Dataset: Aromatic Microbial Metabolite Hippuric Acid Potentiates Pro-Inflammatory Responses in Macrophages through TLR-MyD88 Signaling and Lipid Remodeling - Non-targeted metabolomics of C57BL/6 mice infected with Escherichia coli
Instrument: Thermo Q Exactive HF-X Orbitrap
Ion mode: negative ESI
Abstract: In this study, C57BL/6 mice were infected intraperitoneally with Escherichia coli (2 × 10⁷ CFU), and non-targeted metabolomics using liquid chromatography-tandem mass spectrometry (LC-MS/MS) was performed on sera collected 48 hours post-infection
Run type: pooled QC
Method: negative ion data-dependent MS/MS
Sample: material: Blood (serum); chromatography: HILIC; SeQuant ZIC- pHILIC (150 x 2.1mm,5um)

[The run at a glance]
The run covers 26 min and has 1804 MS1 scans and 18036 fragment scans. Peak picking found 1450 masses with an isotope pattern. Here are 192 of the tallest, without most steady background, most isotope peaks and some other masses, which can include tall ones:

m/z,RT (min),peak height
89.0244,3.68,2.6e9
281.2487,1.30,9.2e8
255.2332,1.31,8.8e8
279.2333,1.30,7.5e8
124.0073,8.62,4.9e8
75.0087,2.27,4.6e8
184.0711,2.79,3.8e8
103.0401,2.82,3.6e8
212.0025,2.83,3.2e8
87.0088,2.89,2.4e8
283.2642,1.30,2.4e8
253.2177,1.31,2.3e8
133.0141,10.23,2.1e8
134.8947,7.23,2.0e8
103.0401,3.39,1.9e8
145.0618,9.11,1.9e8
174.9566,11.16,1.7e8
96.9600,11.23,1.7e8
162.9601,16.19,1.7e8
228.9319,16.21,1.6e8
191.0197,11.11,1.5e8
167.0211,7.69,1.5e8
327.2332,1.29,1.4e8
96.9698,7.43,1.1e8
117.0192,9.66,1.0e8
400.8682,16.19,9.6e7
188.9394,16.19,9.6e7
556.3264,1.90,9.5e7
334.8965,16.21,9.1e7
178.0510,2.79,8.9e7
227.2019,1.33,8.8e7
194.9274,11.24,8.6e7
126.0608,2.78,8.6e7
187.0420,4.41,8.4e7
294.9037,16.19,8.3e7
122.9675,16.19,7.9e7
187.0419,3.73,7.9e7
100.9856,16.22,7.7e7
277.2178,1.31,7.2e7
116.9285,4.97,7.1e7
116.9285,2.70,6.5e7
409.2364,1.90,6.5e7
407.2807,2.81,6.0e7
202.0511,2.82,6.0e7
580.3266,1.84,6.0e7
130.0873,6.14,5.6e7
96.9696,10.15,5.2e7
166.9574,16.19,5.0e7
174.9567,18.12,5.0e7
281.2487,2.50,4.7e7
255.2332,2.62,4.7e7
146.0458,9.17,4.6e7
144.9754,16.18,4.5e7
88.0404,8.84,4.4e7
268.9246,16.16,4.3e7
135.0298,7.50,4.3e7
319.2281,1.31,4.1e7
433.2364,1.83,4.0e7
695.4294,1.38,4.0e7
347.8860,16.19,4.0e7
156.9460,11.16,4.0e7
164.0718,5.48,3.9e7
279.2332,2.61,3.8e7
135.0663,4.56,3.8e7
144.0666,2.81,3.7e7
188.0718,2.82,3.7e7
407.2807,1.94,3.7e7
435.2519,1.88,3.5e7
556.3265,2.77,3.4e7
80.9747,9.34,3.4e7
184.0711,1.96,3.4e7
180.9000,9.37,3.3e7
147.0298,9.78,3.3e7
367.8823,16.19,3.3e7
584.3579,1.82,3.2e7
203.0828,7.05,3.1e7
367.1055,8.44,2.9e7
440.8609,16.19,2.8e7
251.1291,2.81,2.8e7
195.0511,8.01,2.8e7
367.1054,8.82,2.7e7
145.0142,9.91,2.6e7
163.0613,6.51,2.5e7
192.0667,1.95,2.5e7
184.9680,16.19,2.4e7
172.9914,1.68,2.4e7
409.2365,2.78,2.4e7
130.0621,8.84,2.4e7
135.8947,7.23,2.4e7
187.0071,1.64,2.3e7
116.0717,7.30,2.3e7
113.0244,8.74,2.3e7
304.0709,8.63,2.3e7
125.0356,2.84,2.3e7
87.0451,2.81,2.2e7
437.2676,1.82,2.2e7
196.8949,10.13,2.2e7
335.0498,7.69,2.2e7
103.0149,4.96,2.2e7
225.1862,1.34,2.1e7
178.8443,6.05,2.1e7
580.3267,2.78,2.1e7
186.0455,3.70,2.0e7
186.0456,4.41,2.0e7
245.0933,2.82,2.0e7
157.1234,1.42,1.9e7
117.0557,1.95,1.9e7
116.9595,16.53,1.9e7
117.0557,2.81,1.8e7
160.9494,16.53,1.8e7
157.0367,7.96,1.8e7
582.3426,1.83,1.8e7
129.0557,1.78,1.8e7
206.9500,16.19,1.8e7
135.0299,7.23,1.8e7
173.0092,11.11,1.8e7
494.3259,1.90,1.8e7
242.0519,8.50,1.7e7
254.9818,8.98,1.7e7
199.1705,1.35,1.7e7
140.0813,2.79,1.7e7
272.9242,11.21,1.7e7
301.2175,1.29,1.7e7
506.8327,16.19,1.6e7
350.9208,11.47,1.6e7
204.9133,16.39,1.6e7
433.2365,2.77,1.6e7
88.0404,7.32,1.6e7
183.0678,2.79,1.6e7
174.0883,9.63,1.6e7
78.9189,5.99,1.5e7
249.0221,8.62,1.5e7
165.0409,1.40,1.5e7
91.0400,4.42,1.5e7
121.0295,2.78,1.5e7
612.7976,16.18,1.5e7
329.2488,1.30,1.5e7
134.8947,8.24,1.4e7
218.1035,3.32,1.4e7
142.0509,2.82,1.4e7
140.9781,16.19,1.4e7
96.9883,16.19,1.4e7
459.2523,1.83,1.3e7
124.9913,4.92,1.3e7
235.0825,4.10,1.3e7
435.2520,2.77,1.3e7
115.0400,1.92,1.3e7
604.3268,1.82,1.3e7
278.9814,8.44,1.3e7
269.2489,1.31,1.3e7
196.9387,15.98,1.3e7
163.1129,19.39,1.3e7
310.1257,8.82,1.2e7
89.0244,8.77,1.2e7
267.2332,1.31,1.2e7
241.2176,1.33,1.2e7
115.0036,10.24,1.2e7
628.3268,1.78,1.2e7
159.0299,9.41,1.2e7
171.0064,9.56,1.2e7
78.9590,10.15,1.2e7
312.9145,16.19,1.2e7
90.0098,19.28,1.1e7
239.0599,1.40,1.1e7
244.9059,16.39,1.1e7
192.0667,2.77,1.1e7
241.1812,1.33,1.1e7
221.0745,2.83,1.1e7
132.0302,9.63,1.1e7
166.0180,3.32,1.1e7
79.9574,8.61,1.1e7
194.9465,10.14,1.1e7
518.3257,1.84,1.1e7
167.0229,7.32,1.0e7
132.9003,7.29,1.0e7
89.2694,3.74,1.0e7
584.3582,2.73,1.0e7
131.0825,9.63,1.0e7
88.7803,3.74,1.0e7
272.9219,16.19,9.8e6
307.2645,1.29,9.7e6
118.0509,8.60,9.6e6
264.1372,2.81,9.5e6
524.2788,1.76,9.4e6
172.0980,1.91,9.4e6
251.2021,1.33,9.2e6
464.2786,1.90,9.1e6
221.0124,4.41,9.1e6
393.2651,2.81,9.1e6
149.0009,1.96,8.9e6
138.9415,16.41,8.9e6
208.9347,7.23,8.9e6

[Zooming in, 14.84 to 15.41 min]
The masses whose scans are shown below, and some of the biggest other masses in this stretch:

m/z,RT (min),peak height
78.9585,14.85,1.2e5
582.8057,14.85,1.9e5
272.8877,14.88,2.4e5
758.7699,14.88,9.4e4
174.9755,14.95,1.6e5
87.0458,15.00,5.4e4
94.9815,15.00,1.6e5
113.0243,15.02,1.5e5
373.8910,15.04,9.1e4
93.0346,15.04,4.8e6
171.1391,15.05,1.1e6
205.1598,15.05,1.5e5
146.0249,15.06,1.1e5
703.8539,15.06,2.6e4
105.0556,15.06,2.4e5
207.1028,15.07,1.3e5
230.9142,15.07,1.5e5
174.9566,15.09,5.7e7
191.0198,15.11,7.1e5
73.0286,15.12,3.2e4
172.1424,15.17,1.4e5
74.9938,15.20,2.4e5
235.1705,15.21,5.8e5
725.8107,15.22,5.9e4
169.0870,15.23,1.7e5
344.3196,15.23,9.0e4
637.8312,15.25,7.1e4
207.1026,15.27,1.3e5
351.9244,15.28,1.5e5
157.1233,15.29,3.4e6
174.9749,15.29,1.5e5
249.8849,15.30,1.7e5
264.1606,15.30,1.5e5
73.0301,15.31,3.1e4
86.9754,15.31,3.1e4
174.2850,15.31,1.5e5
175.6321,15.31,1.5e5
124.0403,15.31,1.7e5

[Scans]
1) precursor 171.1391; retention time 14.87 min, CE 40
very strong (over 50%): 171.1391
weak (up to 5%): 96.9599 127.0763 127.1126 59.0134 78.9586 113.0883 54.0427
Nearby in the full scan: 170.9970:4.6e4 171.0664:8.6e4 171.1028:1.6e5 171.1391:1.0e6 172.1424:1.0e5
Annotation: Likely formula C10H20O2 ([M-H]-, ion C10H19O2-).

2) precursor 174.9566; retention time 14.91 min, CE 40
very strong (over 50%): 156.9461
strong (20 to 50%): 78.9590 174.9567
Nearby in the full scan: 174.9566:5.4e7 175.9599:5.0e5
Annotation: [M-H]- of CH6O6P2, probably Medronic acid, O=P(O)(O)CP(=O)(O)O. Likely class: Organic phosphonic acids and derivatives.
Annotated peaks:
- 78.9590 O3P- metaphosphate
- 156.9461 CH3O5P2- (H2O lost)
- 174.9567 CH5O6P2- (precursor)
Ranked candidates for CH6O6P2 [M-H]-:
- Medronic acid, O=P(O)(O)CP(=O)(O)O: 81%
- other: 19%

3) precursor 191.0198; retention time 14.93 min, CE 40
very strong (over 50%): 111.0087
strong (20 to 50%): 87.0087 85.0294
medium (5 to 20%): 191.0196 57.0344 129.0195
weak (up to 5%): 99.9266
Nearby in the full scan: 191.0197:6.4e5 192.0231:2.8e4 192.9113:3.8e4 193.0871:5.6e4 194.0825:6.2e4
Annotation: Neutral formula C6H8O7 ([M-H]-); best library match Citric acid, SMILES O=C(O)CC(O)(CC(=O)O)C(=O)O. Belongs to Organic acids and derivatives / Carboxylic acids and derivatives.
Annotated peaks:
- 57.0344 C3H5O- (C3H2O6 lost)
- 85.0294 C4H5O2- (C2H2O5 lost)
- 87.0087 C3H3O3- (C3H4O4 lost)
- 111.0087 C5H3O3- (CH4O4 lost)
- 129.0195 C5H5O4- (CH2O3 lost)
- 191.0196 C6H7O7- (precursor)

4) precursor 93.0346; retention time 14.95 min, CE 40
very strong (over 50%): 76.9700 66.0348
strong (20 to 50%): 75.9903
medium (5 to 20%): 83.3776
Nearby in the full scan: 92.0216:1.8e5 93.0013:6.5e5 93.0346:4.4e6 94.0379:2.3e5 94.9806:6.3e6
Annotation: Tentative composition C6H5O-. Some main peaks are unassigned, so the spectrum may be mixed.

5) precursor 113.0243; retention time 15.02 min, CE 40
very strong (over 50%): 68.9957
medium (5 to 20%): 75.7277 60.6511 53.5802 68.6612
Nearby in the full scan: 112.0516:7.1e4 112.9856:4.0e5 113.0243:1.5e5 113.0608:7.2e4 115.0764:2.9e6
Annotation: Tentative composition C5H5O3-. A better scan would help confirm this. Some main peaks are unassigned, so the spectrum may be mixed. The spectrum may be mixed.

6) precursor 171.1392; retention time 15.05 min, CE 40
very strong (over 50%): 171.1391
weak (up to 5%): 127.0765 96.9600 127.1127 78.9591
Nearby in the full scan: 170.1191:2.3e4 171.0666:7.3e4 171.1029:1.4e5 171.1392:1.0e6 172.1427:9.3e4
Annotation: Likely formula C10H20O2 ([M-H]-, ion C10H19O2-).
Annotated peaks:
- 127.0765 C7H11O2- (C3H8 lost)
- 127.1127 C8H15O- (C2H4O lost)
- 171.1391 C10H19O2- (precursor)

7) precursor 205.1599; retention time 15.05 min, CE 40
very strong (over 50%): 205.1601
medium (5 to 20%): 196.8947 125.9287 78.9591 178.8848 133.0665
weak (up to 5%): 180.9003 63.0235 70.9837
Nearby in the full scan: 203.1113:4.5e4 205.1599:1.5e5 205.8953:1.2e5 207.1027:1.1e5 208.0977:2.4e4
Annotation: Tentative composition C14H21O-. The call may need more than this one scan.

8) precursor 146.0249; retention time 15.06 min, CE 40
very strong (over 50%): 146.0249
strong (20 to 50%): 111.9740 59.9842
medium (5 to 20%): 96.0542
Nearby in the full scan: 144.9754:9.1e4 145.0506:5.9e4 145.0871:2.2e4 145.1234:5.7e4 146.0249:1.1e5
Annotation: Tentative composition C8H4NO2-.

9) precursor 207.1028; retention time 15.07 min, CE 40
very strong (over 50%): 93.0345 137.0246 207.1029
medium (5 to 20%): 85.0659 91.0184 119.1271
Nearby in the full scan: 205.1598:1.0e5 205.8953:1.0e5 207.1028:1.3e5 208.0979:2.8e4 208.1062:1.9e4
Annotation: Likely formula C12H16O3 ([M-H]-, ion C12H15O3-). Likely class: Benzene and substituted derivatives.
Annotated peaks:
- 85.0659 C5H9O- (C7H6O2 lost)
- 93.0345 C6H5O- (C6H10O2 lost)
- 137.0246 C7H5O3- (C5H10 lost)
- 207.1029 C12H15O3- (precursor)
Ranked candidates for C12H16O3 [M-H]-:
- Isoamyl salicylate, CC(C)CCOC(=O)c1ccccc1O: 32%
- Amyl salicylate, CCCCCOC(=O)c1ccccc1O: 21%
- 2-methylbutyl 2-hydroxybenzoate, CCC(C)COC(=O)c1ccccc1O: 4%
- other: 43%

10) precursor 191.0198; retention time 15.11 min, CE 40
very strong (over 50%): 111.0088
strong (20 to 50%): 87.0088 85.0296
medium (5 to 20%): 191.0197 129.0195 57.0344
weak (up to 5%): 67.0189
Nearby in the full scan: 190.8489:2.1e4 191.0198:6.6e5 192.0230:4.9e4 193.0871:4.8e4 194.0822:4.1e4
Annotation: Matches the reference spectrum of Citric acid. Formula C6H8O7, ion [M-H]-, structure O=C(O)CC(O)(CC(=O)O)C(=O)O. Class: Organic acids and derivatives / Carboxylic acids and derivatives.
Annotated peaks:
- 57.0344 C3H5O- (C3H2O6 lost)
- 85.0296 C4H5O2- (C2H2O5 lost)
- 87.0088 C3H3O3- (C3H4O4 lost)
- 111.0088 C5H3O3- (CH4O4 lost)
- 129.0195 C5H5O4- (CH2O3 lost)
- 191.0197 C6H7O7- (precursor)

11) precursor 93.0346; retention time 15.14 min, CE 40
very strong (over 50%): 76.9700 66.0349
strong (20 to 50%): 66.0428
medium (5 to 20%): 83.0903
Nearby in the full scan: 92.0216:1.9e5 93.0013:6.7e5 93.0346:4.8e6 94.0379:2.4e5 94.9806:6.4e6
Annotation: Tentative composition C6H5O-. Some main peaks are unassigned, so the spectrum may be mixed.

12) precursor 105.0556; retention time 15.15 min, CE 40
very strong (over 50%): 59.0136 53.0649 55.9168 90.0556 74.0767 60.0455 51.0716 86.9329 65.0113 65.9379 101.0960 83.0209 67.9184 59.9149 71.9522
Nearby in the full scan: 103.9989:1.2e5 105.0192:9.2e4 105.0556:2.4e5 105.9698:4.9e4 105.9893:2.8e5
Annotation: Tentative composition C4H9O3-. This ion alone may not settle the call. Some main peaks are unassigned, so the spectrum may be mixed.

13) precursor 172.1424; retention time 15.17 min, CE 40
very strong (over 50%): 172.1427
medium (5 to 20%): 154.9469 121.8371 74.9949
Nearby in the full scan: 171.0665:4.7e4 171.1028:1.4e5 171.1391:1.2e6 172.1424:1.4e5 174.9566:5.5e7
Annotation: Tentative composition C10H19O2-. What was isolated is the M+1 isotope of that ion.

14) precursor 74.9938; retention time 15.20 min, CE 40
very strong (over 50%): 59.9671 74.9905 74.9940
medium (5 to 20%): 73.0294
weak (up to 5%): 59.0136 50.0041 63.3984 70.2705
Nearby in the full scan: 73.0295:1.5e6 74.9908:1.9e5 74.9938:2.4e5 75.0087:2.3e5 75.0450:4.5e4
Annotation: Reads as inorganic or metal-containing ion. The spectrum may be mixed.

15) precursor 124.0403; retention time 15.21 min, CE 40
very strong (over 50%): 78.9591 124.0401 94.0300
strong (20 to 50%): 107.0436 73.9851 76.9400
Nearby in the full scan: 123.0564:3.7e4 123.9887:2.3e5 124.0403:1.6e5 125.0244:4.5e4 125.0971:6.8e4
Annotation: Tentative composition C6H6NO2-. Some main peaks are unassigned, so the spectrum may be mixed. The spectrum may be mixed.

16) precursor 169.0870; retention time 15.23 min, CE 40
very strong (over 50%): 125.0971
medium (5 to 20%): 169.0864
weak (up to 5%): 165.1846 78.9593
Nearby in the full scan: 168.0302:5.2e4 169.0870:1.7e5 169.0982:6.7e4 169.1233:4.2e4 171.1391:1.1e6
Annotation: Likely formula C9H14O3 ([M-H]-, ion C9H13O3-).
Annotated peaks:
- 125.0971 C8H13O- (CO2 lost)
- 169.0864 C9H13O3- (precursor)

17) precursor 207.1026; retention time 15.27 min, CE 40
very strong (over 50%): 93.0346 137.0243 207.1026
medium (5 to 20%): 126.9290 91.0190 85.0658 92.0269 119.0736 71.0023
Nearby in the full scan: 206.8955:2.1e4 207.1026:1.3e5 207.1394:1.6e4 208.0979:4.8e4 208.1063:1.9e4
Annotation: Likely formula C12H16O3 ([M-H]-, ion C12H15O3-). Likely class: Benzene and substituted derivatives.
Annotated peaks:
- 85.0658 C5H9O- (C7H6O2 lost)
- 93.0346 C6H5O- (C6H10O2 lost)
- 137.0243 C7H5O3- (C5H10 lost)
- 207.1026 C12H15O3- (precursor)
Ranked candidates for C12H16O3 [M-H]-:
- Isoamyl salicylate, CC(C)CCOC(=O)c1ccccc1O: 32%
- Amyl salicylate, CCCCCOC(=O)c1ccccc1O: 21%
- 2-methylbutyl 2-hydroxybenzoate, CCC(C)COC(=O)c1ccccc1O: 4%
- other: 43%

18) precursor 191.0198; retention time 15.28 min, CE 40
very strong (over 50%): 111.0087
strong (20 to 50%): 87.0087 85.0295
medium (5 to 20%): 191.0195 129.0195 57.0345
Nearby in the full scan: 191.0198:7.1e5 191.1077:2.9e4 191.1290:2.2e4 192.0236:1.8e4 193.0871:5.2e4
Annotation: Level 2: Citric acid | C6H8O7 | [M-H]- | O=C(O)CC(O)(CC(=O)O)C(=O)O. (Organic acids and derivatives / Carboxylic acids and derivatives).
Annotated peaks:
- 57.0345 C3H5O- (C3H2O6 lost)
- 85.0295 C4H5O2- (C2H2O5 lost)
- 87.0087 C3H3O3- (C3H4O4 lost)
- 111.0087 C5H3O3- (CH4O4 lost)
- 129.0195 C5H5O4- (CH2O3 lost)
- 191.0195 C6H7O7- (precursor)

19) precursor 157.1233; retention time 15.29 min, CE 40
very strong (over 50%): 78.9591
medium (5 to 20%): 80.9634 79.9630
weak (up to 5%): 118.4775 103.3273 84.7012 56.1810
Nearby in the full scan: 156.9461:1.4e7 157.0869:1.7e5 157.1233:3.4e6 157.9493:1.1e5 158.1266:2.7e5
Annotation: Tentative composition C9H17O2-. Some main peaks are unassigned, so the spectrum may be mixed. The spectrum may be mixed.

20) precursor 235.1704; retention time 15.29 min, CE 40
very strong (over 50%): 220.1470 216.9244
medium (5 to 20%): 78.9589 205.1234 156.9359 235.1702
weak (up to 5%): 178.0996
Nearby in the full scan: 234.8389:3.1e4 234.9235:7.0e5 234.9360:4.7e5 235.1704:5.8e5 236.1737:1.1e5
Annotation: Tentatively 2,6-di-tert-butyl-4-methoxyphenol, COc1cc(C(C)(C)C)c(O)c(C(C)(C)C)c1 (C15H24O2, [M-H]-). The spectrum may be mixed.
Annotated peaks:
- 205.1234 C13H17O2- (C2H6 lost)
- 220.1470 C14H20O2-•
- 235.1702 C15H23O2- (precursor)
Ranked candidates for C15H24O2 [M-H]-:
- 2,6-di-tert-butyl-4-methoxyphenol, COc1cc(C(C)(C)C)c(O)c(C(C)(C)C)c1: 55%
- 2,5-Di-tert-butyl-4-methoxyphenol, COc1cc(C(C)(C)C)c(O)cc1C(C)(C)C: 17%
- other: 28%

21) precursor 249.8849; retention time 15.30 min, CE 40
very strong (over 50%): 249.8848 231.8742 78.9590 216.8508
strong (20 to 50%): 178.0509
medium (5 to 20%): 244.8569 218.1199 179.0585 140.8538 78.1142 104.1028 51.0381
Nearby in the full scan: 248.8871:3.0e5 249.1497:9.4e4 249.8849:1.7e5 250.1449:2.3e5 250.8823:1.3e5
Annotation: Reads as inorganic or metal-containing ion. The spectrum may be mixed.

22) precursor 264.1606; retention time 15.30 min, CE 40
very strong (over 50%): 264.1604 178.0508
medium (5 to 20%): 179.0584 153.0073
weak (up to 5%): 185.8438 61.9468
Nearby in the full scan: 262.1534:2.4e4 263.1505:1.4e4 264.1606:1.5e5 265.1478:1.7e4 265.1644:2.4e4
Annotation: Likely formula C15H23NO3 ([M-H]-, ion C15H22NO3-).
Annotated peaks:
- 178.0508 C9H8NO3- (C6H14 lost)
- 179.0584 C9H9NO3-•
- 264.1604 C15H22NO3- (precursor)

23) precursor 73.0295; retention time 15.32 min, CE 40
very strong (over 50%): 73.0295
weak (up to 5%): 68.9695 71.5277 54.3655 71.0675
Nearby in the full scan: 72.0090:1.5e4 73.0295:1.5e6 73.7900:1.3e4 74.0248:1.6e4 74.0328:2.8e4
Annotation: Tentative composition C3H5O2-. Possibly formed in the source.

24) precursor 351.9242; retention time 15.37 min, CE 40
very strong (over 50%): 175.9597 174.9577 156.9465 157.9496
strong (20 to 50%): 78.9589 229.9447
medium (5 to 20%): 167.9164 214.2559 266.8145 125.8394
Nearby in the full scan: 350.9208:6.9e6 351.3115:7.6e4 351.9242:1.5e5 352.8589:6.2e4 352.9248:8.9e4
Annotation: Reads as inorganic or metal-containing ion.

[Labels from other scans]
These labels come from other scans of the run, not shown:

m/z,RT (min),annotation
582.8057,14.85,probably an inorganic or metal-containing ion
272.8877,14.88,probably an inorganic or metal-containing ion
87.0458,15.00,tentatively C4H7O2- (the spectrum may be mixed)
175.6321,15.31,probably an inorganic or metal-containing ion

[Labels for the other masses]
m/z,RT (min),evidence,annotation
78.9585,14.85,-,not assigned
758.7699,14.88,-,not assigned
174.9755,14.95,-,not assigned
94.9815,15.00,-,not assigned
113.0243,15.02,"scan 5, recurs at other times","tentatively C5H5O3- (the spectrum may be mixed) (perhaps background, or a peak's tail)"
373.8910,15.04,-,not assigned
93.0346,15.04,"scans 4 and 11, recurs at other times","tentatively C6H5O- (the spectrum may be mixed) (perhaps background, or a peak's tail)"
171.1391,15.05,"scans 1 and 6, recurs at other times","probably C10H20O2 [M-H]- (perhaps background, or a peak's tail)"
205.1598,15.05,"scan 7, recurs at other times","tentatively C14H21O- (perhaps background, or a peak's tail)"
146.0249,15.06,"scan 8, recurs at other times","tentatively C8H4NO2- (perhaps background, or a peak's tail)"
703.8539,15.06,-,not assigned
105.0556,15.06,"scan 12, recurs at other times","tentatively C4H9O3- (the spectrum may be mixed) (perhaps background, or a peak's tail)"
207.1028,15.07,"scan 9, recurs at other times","probably C12H16O3 [M-H]- (perhaps background, or a peak's tail)"
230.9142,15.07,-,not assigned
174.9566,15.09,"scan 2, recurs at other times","likely Medronic acid, CH6O6P2 [M-H]- (perhaps background, or a peak's tail)"
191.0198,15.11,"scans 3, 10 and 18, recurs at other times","putatively Citric acid, C6H8O7 [M-H]- (perhaps background, or a peak's tail)"
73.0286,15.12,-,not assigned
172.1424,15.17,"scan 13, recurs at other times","perhaps an isotope peak of C10H19O2- (perhaps background, or a peak's tail)"
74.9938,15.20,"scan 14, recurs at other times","probably an inorganic or metal-containing ion (perhaps background, or a peak's tail)"
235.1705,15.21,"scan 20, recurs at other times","tentatively 2,6-di-tert-butyl-4-methoxyphenol, C15H24O2 [M-H]- (the spectrum may be mixed), usually a lab contaminant (perhaps background, or a peak's tail)"
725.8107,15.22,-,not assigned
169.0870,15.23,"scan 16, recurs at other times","probably C9H14O3 [M-H]- (perhaps background, or a peak's tail)"
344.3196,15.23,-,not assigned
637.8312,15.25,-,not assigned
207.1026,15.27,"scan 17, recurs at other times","probably C12H16O3 [M-H]- (perhaps background, or a peak's tail)"
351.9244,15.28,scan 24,probably an inorganic or metal-containing ion
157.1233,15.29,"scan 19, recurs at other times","tentatively C9H17O2- (the spectrum may be mixed) (perhaps background, or a peak's tail)"
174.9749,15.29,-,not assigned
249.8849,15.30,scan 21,probably an inorganic or metal-containing ion
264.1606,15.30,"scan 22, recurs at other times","probably C15H23NO3 [M-H]- (perhaps background, or a peak's tail)"
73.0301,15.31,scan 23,tentatively C3H5O2-
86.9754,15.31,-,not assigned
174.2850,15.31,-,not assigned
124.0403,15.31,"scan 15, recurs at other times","tentatively C6H6NO2- (the spectrum may be mixed) (perhaps background, or a peak's tail)"